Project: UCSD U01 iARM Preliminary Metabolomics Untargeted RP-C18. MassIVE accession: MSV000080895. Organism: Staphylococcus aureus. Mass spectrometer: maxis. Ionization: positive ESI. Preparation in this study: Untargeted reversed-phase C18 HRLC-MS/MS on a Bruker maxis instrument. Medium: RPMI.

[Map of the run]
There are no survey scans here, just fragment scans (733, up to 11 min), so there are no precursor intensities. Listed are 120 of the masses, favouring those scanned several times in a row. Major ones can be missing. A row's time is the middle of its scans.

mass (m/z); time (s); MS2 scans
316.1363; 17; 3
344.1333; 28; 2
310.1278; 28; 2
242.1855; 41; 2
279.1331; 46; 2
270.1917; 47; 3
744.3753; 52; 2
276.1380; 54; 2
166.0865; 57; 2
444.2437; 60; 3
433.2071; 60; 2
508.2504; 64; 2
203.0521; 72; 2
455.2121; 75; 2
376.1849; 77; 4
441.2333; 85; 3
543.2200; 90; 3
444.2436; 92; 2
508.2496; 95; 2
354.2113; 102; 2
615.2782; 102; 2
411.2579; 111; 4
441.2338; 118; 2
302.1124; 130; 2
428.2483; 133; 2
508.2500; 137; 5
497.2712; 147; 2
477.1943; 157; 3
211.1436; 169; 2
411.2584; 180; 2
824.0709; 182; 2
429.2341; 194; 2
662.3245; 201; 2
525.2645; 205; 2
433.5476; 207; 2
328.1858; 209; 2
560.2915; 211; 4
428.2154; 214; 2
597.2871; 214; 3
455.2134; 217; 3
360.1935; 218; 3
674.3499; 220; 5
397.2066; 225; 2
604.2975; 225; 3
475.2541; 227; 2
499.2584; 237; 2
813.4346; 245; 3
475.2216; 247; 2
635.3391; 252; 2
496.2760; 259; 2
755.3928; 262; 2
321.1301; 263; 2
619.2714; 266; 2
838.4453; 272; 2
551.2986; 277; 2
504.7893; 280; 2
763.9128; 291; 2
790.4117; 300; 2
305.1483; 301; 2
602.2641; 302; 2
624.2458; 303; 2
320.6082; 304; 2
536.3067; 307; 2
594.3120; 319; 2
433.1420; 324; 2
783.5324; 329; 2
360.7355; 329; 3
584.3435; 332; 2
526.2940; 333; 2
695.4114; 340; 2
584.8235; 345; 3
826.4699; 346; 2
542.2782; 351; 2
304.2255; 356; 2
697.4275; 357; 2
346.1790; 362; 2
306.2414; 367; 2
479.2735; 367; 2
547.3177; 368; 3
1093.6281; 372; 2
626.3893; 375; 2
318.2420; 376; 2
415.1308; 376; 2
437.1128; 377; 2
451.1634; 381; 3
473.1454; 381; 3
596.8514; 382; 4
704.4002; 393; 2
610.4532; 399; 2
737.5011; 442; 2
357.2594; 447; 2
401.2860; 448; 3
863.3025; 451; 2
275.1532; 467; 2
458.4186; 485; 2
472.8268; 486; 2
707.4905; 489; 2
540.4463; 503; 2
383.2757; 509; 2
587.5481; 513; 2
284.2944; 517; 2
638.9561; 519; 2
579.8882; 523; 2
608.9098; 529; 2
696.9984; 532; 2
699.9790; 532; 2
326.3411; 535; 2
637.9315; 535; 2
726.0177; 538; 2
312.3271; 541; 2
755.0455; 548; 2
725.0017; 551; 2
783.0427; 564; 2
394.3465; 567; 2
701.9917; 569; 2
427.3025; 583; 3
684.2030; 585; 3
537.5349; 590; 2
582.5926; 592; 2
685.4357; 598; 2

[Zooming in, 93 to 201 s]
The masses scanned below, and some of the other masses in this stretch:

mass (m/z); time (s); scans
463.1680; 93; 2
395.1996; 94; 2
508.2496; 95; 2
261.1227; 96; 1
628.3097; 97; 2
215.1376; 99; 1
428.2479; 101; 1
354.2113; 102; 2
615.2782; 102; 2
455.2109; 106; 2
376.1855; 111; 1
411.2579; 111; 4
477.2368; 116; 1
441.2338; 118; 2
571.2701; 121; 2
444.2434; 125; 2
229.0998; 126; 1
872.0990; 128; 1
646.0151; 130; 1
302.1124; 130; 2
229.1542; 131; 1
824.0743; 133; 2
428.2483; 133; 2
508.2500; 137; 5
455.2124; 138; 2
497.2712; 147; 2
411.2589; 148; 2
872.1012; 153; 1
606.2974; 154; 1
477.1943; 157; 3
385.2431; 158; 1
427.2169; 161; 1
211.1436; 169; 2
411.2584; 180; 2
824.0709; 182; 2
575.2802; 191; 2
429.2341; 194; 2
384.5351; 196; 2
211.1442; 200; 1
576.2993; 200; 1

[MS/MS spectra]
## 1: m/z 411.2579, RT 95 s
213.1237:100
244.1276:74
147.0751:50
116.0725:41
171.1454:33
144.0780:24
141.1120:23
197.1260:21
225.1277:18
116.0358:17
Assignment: Best ion formula, uncertain: C20H35N4O5+. A better scan would help confirm this. (p = 0.70).
Peaks: 116.0358 = C4H6NO3+; 116.0725 = C5H10NO2+; 144.0780 = C5H10N3O2+; 147.0751 = C5H11N2O3+; 197.1260 = C5H17N4O4+; 213.1237 = C10H17N2O3+; 225.1277 = C16H17O+; 244.1276 = C10H18N3O4+
Possible structures for C20H34N4O5 [M+H]+ (probability): CC(C)C(N)C(=O)NC(C(=O)N1CCCC1C(=O)N1CCCC1C(=O)O)C(C)C: 0.48; other: 0.52

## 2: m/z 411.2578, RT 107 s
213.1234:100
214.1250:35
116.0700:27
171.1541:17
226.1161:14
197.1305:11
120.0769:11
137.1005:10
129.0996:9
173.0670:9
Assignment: Likely formula C20H34N4O5 ([M+H]+, ion C20H35N4O5+). A better scan would help confirm this. (p = 0.75).
Peaks: 116.0700 = C5H10NO2+; 120.0769 = C3H10N3O2+; 173.0670 = C5H9N4O3+; 197.1305 = C10H17N2O2+; 213.1234 = C10H17N2O3+
Possible structures for C20H34N4O5 [M+H]+ (probability): CC(C)C(N)C(=O)NC(C(=O)N1CCCC1C(=O)N1CCCC1C(=O)O)C(C)C: 0.36; other: 0.64

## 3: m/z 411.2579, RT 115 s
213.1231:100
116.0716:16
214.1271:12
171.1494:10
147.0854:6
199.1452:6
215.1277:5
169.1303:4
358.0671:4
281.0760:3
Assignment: Best ion formula, uncertain: C20H35N4O5+. (p = 0.65).
Peaks: 116.0716 = C5H10NO2+; 171.1494 = C9H19N2O+; 199.1452 = C10H19N2O2+; 213.1231 = C10H17N2O3+
Possible structures for C20H34N4O5 [M+H]+ (probability): CC(C)C(N)C(=O)NC(C(=O)N1CCCC1C(=O)N1CCCC1C(=O)O)C(C)C: 0.48; other: 0.52

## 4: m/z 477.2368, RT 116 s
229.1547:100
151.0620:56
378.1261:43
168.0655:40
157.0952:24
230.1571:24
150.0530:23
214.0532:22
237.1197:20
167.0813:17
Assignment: Likely formula C20H36N4O7S ([M+H]+, ion C20H37N4O7S+). A better scan would help confirm this. (p = 0.86).
Peaks: 167.0813 = C8H11N2O2+; 168.0655 = C8H10NO3+; 229.1547 = C11H21N2O3+
Possible structures for C20H36N4O7S [M+H]+ (probability): CCC(C)C(NC(=O)C1CCCN1C(=O)C(CCS(C)=O)NC(=O)C(N)C(C)O)C(=O)O (in silico): 0.07; CC(C)CC(NC(=O)C1CCCN1C(=O)C(CCS(C)=O)NC(=O)C(N)C(C)O)C(=O)O (in silico): 0.03; other: 0.90

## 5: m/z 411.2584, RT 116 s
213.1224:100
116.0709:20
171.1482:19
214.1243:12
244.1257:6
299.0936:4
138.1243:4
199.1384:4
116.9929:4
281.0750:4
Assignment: Likely formula C20H34N4O5 ([M+H]+, ion C20H35N4O5+). A better scan would help confirm this. (p = 0.75).
Peaks: 116.0709 = C5H10NO2+; 171.1482 = C9H19N2O+
Possible structures for C20H34N4O5 [M+H]+ (probability): CC(C)C(N)C(=O)NC(C(=O)N1CCCC1C(=O)N1CCCC1C(=O)O)C(C)C: 0.36; other: 0.64

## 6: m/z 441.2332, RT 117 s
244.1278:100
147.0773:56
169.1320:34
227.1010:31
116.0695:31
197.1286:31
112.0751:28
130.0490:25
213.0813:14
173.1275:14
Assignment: Best ion formula, uncertain: C20H33N4O7+. This spectrum alone may not be enough to confirm it. (p = 0.54).
Peaks: 112.0751 = C6H10NO+; 147.0773 = C5H11N2O3+; 173.1275 = C8H17N2O2+; 197.1286 = C10H17N2O2+; 213.0813 = C4H13N4O6+; 244.1278 = C10H18N3O4+

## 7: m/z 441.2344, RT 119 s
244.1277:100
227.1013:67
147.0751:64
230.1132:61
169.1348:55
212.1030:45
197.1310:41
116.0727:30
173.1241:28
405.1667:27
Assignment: Fragments with one fitting formula: 147.0751 C5H11N2O3+, 116.0727 C5H10NO2+.

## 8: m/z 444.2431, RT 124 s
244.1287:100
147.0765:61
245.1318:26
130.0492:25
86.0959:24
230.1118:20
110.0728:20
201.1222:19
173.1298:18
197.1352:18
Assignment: Fragments with one fitting formula: 86.0959 C5H12N+.

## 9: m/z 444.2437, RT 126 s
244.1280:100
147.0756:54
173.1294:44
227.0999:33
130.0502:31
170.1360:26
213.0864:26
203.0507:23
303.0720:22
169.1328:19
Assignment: Fragments with one fitting formula: 147.0756 C5H11N2O3+.

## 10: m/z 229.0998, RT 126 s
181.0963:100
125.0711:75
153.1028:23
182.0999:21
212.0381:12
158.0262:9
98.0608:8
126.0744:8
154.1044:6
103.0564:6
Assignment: Tentatively cyclo(methionylpropyl), CSCCC1NC(=O)C2CCCN2C1=O or a related isomer (C10H16N2O2S, [M+H]+). (p = 0.55).
Peaks: 98.0608 = C5H8NO+; 125.0711 = C6H9N2O+; 153.1028 = C8H13N2O+ (loss of C2H4OS); 158.0262 = C6H8NO2S+ (loss of C4H9N); 181.0963 = C9H13N2O2+ (loss of CH4S)

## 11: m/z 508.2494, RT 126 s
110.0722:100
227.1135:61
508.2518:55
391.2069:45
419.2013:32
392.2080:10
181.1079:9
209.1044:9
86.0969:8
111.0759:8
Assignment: Likely formula C22H33N7O7 ([M+H]+, ion C22H34N7O7+). (p = 0.88).
Peaks: 86.0969 = C5H12N+; 110.0722 = C5H8N3+; 419.2013 = C19H27N6O5+ (loss of C3H7NO2); 508.2518 = C22H34N7O7+ (precursor)
Possible structures for C22H33N7O7 [M+H]+ (probability): CCC(C)C(NC(=O)CNC(=O)C1CCC(=O)N1)C(=O)NC(Cc1cnc[nH]1)C(=O)NC(C)C(=O)O (in silico): 0.21; other: 0.79

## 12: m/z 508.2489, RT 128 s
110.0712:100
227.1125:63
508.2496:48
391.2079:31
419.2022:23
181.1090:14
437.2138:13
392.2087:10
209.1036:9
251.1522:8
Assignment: Likely formula C22H33N7O7 ([M+H]+, ion C22H34N7O7+). (p = 0.72).
Peaks: 110.0712 = C5H8N3+; 391.2079 = C18H27N6O4+; 419.2022 = C19H27N6O5+ (loss of C3H7NO2); 437.2138 = C19H29N6O6+ (loss of C3H5NO); 508.2496 = C22H34N7O7+ (precursor)

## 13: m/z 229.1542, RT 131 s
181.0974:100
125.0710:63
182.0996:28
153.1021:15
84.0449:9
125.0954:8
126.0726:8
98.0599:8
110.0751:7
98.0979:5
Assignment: Best ion formula, uncertain: C11H21N2O3+. Possibly formed in the source. (p = 0.56).
Peaks: 84.0449 = C4H6NO+; 98.0599 = C5H8NO+; 98.0979 = C6H12N+; 125.0710 = C6H9N2O+; 125.0954 = C8H13O+; 153.1021 = C8H13N2O+ (loss of C3H8O2); 181.0974 = C9H13N2O2+

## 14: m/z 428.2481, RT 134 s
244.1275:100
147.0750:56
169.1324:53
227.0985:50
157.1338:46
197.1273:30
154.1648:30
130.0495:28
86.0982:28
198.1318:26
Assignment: Fragments with one fitting formula: 86.0982 C5H12N+.

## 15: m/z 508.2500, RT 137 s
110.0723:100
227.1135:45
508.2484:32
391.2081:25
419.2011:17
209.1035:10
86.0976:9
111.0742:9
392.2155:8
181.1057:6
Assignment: Likely formula C22H33N7O7 ([M+H]+, ion C22H34N7O7+). (p = 0.92). Class: Polypeptides.
Peaks: 86.0976 = C5H12N+; 110.0723 = C5H8N3+; 391.2081 = C18H27N6O4+; 419.2011 = C19H27N6O5+ (loss of C3H7NO2); 508.2484 = C22H34N7O7+ (precursor)
Possible structures for C22H33N7O7 [M+H]+ (probability): CCC(C)C(NC(=O)CNC(=O)C1CCC(=O)N1)C(=O)NC(Cc1cnc[nH]1)C(=O)NC(C)C(=O)O (in silico): 0.21; other: 0.79

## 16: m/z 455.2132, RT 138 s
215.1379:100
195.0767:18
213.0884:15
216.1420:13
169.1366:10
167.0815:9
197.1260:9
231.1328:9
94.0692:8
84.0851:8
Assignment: Likely formula C20H30N4O8 ([M+H]+, ion C20H31N4O8+). A better scan would help confirm this. (p = 0.86).
Peaks: 167.0815 = C8H11N2O2+; 195.0767 = C9H11N2O3+; 197.1260 = C5H17N4O4+; 213.0884 = C9H13N2O4+; 215.1379 = C10H19N2O3+; 231.1328 = C10H19N2O4+
Possible structures for C20H30N4O8 [M+H]+ (probability): CC(C)C(NC(=O)C1CCCN1C(=O)C(CCC(=O)O)NC(=O)C1CCC(=O)N1)C(=O)O (in silico): 0.13; other: 0.87

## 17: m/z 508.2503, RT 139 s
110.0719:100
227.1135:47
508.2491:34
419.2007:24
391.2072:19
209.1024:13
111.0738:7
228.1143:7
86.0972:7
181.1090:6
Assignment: Likely formula C22H33N7O7 ([M+H]+, ion C22H34N7O7+). (p = 0.92).
Peaks: 86.0972 = C5H12N+; 110.0719 = C5H8N3+; 419.2007 = C19H27N6O5+ (loss of C3H7NO2); 508.2491 = C22H34N7O7+ (precursor)
Possible structures for C22H33N7O7 [M+H]+ (probability): CCC(C)C(NC(=O)CNC(=O)C1CCC(=O)N1)C(=O)NC(Cc1cnc[nH]1)C(=O)NC(C)C(=O)O (in silico): 0.21; other: 0.79

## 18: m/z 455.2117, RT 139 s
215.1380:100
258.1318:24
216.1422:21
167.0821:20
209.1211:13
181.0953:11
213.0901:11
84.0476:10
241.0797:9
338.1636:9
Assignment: Likely formula C20H30N4O8 ([M+H]+, ion C20H31N4O8+). A better scan would help confirm this. (p = 0.86).
Peaks: 167.0821 = C8H11N2O2+; 215.1380 = C10H19N2O3+; 338.1636 = C17H24NO6+
Possible structures for C20H30N4O8 [M+H]+ (probability): CC(C)C(NC(=O)C1CCCN1C(=O)C(CCC(=O)O)NC(=O)C1CCC(=O)N1)C(=O)O (in silico): 0.13; other: 0.87

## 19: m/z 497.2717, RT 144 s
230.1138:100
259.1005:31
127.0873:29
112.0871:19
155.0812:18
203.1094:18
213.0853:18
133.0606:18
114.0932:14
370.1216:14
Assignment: Best ion formula, uncertain: C22H37N6O7+. (p = 0.56).
Peaks: 112.0871 = C5H10N3+; 114.0932 = C6H12NO+; 127.0873 = C6H11N2O+; 133.0606 = C4H9N2O3+; 155.0812 = C7H11N2O2+; 203.1094 = C13H15O2+; 230.1138 = C9H16N3O4+
Possible structures for C22H36N6O7 [M+H]+ (probability): CCC(C)C(NC(=O)C1CCCN1C(=O)CN)C(=O)N1CCCC1C(=O)NC(CC(N)=O)C(=O)O: 0.36; other: 0.64

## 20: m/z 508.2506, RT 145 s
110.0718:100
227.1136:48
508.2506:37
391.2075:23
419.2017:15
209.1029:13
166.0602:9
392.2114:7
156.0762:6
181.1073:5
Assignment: Likely formula C22H33N7O7 ([M+H]+, ion C22H34N7O7+). (p = 0.93).
Peaks: 110.0718 = C5H8N3+; 156.0762 = C6H10N3O2+; 419.2017 = C19H27N6O5+ (loss of C3H7NO2); 508.2506 = C22H34N7O7+ (precursor)
Possible structures for C22H33N7O7 [M+H]+ (probability): CCC(C)C(NC(=O)CNC(=O)C1CCC(=O)N1)C(=O)NC(Cc1cnc[nH]1)C(=O)NC(C)C(=O)O (in silico): 0.21; other: 0.79

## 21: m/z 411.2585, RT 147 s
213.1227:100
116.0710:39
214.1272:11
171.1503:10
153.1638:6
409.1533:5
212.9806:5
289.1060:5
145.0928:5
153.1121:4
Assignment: Tentatively CC(C)C(N)C(=O)NC(C(=O)N1CCCC1C(=O)N1CCCC1C(=O)O)C(C)C or a related isomer (C20H34N4O5, [M+H]+). A better scan would help confirm this. (p = 0.62).
Peaks: 116.0710 = C5H10NO2+; 153.1638 = C11H21+; 171.1503 = C9H19N2O+; 213.1227 = C10H17N2O3+

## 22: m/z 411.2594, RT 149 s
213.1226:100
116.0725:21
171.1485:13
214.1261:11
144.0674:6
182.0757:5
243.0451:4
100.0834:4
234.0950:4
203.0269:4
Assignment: Tentatively CC(C)C(N)C(=O)NC(C(=O)N1CCCC1C(=O)N1CCCC1C(=O)O)C(C)C or a related isomer (C20H34N4O5, [M+H]+). A better scan would help confirm this. (p = 0.61).
Peaks: 116.0725 = C5H10NO2+; 144.0674 = C6H10NO3+; 171.1485 = C9H19N2O+; 182.0757 = C4H12N3O5+

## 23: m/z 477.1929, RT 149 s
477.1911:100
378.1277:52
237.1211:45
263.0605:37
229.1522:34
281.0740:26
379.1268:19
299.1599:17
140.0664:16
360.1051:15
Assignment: Unassigned.

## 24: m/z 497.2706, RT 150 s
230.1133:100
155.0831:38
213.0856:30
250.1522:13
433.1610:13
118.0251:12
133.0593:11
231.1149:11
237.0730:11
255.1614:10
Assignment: Tentatively CCC(C)C(NC(=O)C1CCCN1C(=O)CN)C(=O)N1CCCC1C(=O)NC(CC(N)=O)C(=O)O or a related isomer (C22H36N6O7, [M+H]+). (p = 0.51). Class: Polypeptides. A better scan would help confirm this.
Peaks: 155.0831 = C7H11N2O2+; 230.1133 = C9H16N3O4+; 250.1522 = C8H20N5O4+
Possible structures for C22H36N6O7 [M+H]+ (probability): CCC(C)C(NC(=O)C1CCCN1C(=O)CN)C(=O)N1CCCC1C(=O)NC(CC(N)=O)C(=O)O: 0.27; CC(C)CC(NC(=O)C1CCCN1C(=O)CN)C(=O)N1CCCC1C(=O)NC(CC(N)=O)C(=O)O (in silico): 0.08; other: 0.65

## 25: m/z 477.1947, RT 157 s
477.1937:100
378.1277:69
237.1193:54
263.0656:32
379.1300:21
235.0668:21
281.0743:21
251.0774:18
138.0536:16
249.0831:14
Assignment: Likely formula C20H30N4O8 ([M+Na]+, ion C20H30N4NaO8+). A better scan would help confirm this. (p = 0.90).
Peaks: 138.0536 = C5H9NNaO2+; 477.1937 = C20H30N4NaO8+ (precursor)
Possible structures for C20H30N4O8 [M+Na]+ (probability): CC(C)C(NC(=O)C1CCCN1C(=O)C(CCC(=O)O)NC(=O)C1CCC(=O)N1)C(=O)O (in silico): 0.18; other: 0.82

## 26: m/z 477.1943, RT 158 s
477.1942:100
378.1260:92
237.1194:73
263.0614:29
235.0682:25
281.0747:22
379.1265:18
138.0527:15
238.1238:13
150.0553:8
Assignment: Likely formula C20H30N4O8 ([M+Na]+, ion C20H30N4NaO8+). (p = 0.89).
Peaks: 150.0553 = C8H8NO2+; 378.1260 = C15H21N3NaO7+ (loss of C5H9NO); 477.1942 = C20H30N4NaO8+ (precursor)
Possible structures for C20H30N4O8 [M+Na]+ (probability): CC(C)C(NC(=O)C1CCCN1C(=O)C(CCC(=O)O)NC(=O)C1CCC(=O)N1)C(=O)O (in silico): 0.21; other: 0.79

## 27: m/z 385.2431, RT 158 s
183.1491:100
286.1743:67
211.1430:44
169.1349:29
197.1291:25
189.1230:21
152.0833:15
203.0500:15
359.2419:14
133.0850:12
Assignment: Likely formula C18H32N4O5 ([M+H]+, ion C18H33N4O5+). A better scan would help confirm this. (p = 0.92).
Peaks: 152.0833 = C7H10N3O+; 169.1349 = C9H17N2O+; 183.1491 = C10H19N2O+; 189.1230 = C8H17N2O3+; 197.1291 = C10H17N2O2+; 286.1743 = C13H24N3O4+ (loss of C5H9NO)
Possible structures for C18H32N4O5 [M+H]+ (probability): CC(C)CC(NC(=O)C1CCCN1C(=O)C(N)C(C)C)C(=O)NCC(=O)O (in silico): 0.14; CCC(C)C(NC(=O)C1CCCN1C(=O)C(N)C(C)C)C(=O)NCC(=O)O (in silico): 0.04; other: 0.82

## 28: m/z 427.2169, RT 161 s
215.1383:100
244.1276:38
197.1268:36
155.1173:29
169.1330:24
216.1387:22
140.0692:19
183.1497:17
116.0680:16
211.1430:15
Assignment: Best ion formula, uncertain: C19H31N4O7+. A better scan would help confirm this. (p = 0.78).
Peaks: 155.1173 = C8H15N2O+; 169.1330 = C9H17N2O+; 183.1497 = C10H19N2O+; 197.1268 = C5H17N4O4+; 215.1383 = C10H19N2O3+; 244.1276 = C10H18N3O4+

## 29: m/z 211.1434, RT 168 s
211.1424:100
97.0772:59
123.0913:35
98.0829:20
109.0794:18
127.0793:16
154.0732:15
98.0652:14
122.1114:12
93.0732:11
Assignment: Best ion formula, uncertain: C11H19N2O2+.

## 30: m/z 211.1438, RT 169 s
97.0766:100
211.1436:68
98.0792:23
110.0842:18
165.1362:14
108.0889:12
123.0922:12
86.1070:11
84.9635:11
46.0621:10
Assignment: Ion formula C11H19N2O2+; adduct and structure open. (p = 0.95).
Peaks: 97.0766 = C5H9N2+; 123.0922 = C7H11N2+ (loss of C4H8O2); 211.1436 = C11H19N2O2+ (precursor)

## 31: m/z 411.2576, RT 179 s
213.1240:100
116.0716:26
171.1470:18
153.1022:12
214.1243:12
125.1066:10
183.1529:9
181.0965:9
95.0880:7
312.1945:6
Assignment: Fragments with one fitting formula: 116.0716 C5H10NO2+.

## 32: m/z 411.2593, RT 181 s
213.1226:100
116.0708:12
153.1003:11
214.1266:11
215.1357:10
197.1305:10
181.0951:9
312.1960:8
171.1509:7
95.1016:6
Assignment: Fragments with one fitting formula: 116.0708 C5H10NO2+.

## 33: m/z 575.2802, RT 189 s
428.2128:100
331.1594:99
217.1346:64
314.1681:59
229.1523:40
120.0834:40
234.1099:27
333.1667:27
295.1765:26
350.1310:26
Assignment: Unknown.

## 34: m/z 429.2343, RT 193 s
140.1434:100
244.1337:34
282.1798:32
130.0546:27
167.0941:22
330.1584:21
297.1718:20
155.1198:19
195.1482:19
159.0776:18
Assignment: Fragments with one fitting formula: 140.1434 C9H18N+.

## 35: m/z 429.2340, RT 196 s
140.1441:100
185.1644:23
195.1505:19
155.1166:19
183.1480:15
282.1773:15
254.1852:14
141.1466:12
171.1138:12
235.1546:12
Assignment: Fragments with one fitting formula: 140.1441 C9H18N+. Candidate ion formulas, none certain: C23H33N4O2S+, score 0.08.

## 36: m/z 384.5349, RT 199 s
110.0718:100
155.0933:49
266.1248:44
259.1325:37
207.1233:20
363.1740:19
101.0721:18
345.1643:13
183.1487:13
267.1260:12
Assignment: Fragments with one fitting formula: 101.0721 C4H9N2O+.

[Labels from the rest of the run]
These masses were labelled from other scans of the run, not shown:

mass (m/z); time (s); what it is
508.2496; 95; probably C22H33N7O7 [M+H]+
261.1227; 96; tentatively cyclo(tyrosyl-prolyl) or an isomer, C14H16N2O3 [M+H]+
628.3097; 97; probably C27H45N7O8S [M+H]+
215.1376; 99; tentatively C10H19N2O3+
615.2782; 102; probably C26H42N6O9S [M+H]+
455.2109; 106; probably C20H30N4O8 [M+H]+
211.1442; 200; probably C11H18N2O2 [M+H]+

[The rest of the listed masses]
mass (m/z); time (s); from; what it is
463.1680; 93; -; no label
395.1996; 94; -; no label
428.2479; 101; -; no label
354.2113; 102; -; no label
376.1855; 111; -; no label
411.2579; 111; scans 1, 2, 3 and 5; probably C20H34N4O5 [M+H]+
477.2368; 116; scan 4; probably C20H36N4O7S [M+H]+
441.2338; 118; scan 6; tentatively C20H33N4O7+
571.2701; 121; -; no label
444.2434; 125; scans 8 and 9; no label
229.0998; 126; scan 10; tentatively cyclo(methionylpropyl) or an isomer, C10H16N2O2S [M+H]+
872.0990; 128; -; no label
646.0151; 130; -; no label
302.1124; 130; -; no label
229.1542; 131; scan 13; tentatively C11H21N2O3+
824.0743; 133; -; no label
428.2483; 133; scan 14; no label
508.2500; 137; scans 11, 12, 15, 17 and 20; probably C22H33N7O7 [M+H]+
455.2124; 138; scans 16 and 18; probably C20H30N4O8 [M+H]+
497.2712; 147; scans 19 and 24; tentatively CCC(C)C(NC(=O)C1CCCN1C(=O)CN)C(=O)N1CCCC1C(=O)NC(CC(N)=O)C(=O)O or an isomer, C22H36N6O7 [M+H]+
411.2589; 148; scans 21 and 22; tentatively CC(C)C(N)C(=O)NC(C(=O)N1CCCC1C(=O)N1CCCC1C(=O)O)C(C)C or an isomer, C20H34N4O5 [M+H]+
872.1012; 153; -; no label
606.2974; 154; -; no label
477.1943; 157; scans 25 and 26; probably C20H30N4O8 [M+Na]+
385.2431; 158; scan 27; probably C18H32N4O5 [M+H]+
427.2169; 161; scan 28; tentatively C19H31N4O7+
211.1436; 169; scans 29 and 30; tentatively C11H19N2O2+
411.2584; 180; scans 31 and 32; no label
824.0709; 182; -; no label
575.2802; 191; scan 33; no label
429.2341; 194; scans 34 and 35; no label
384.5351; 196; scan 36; no label
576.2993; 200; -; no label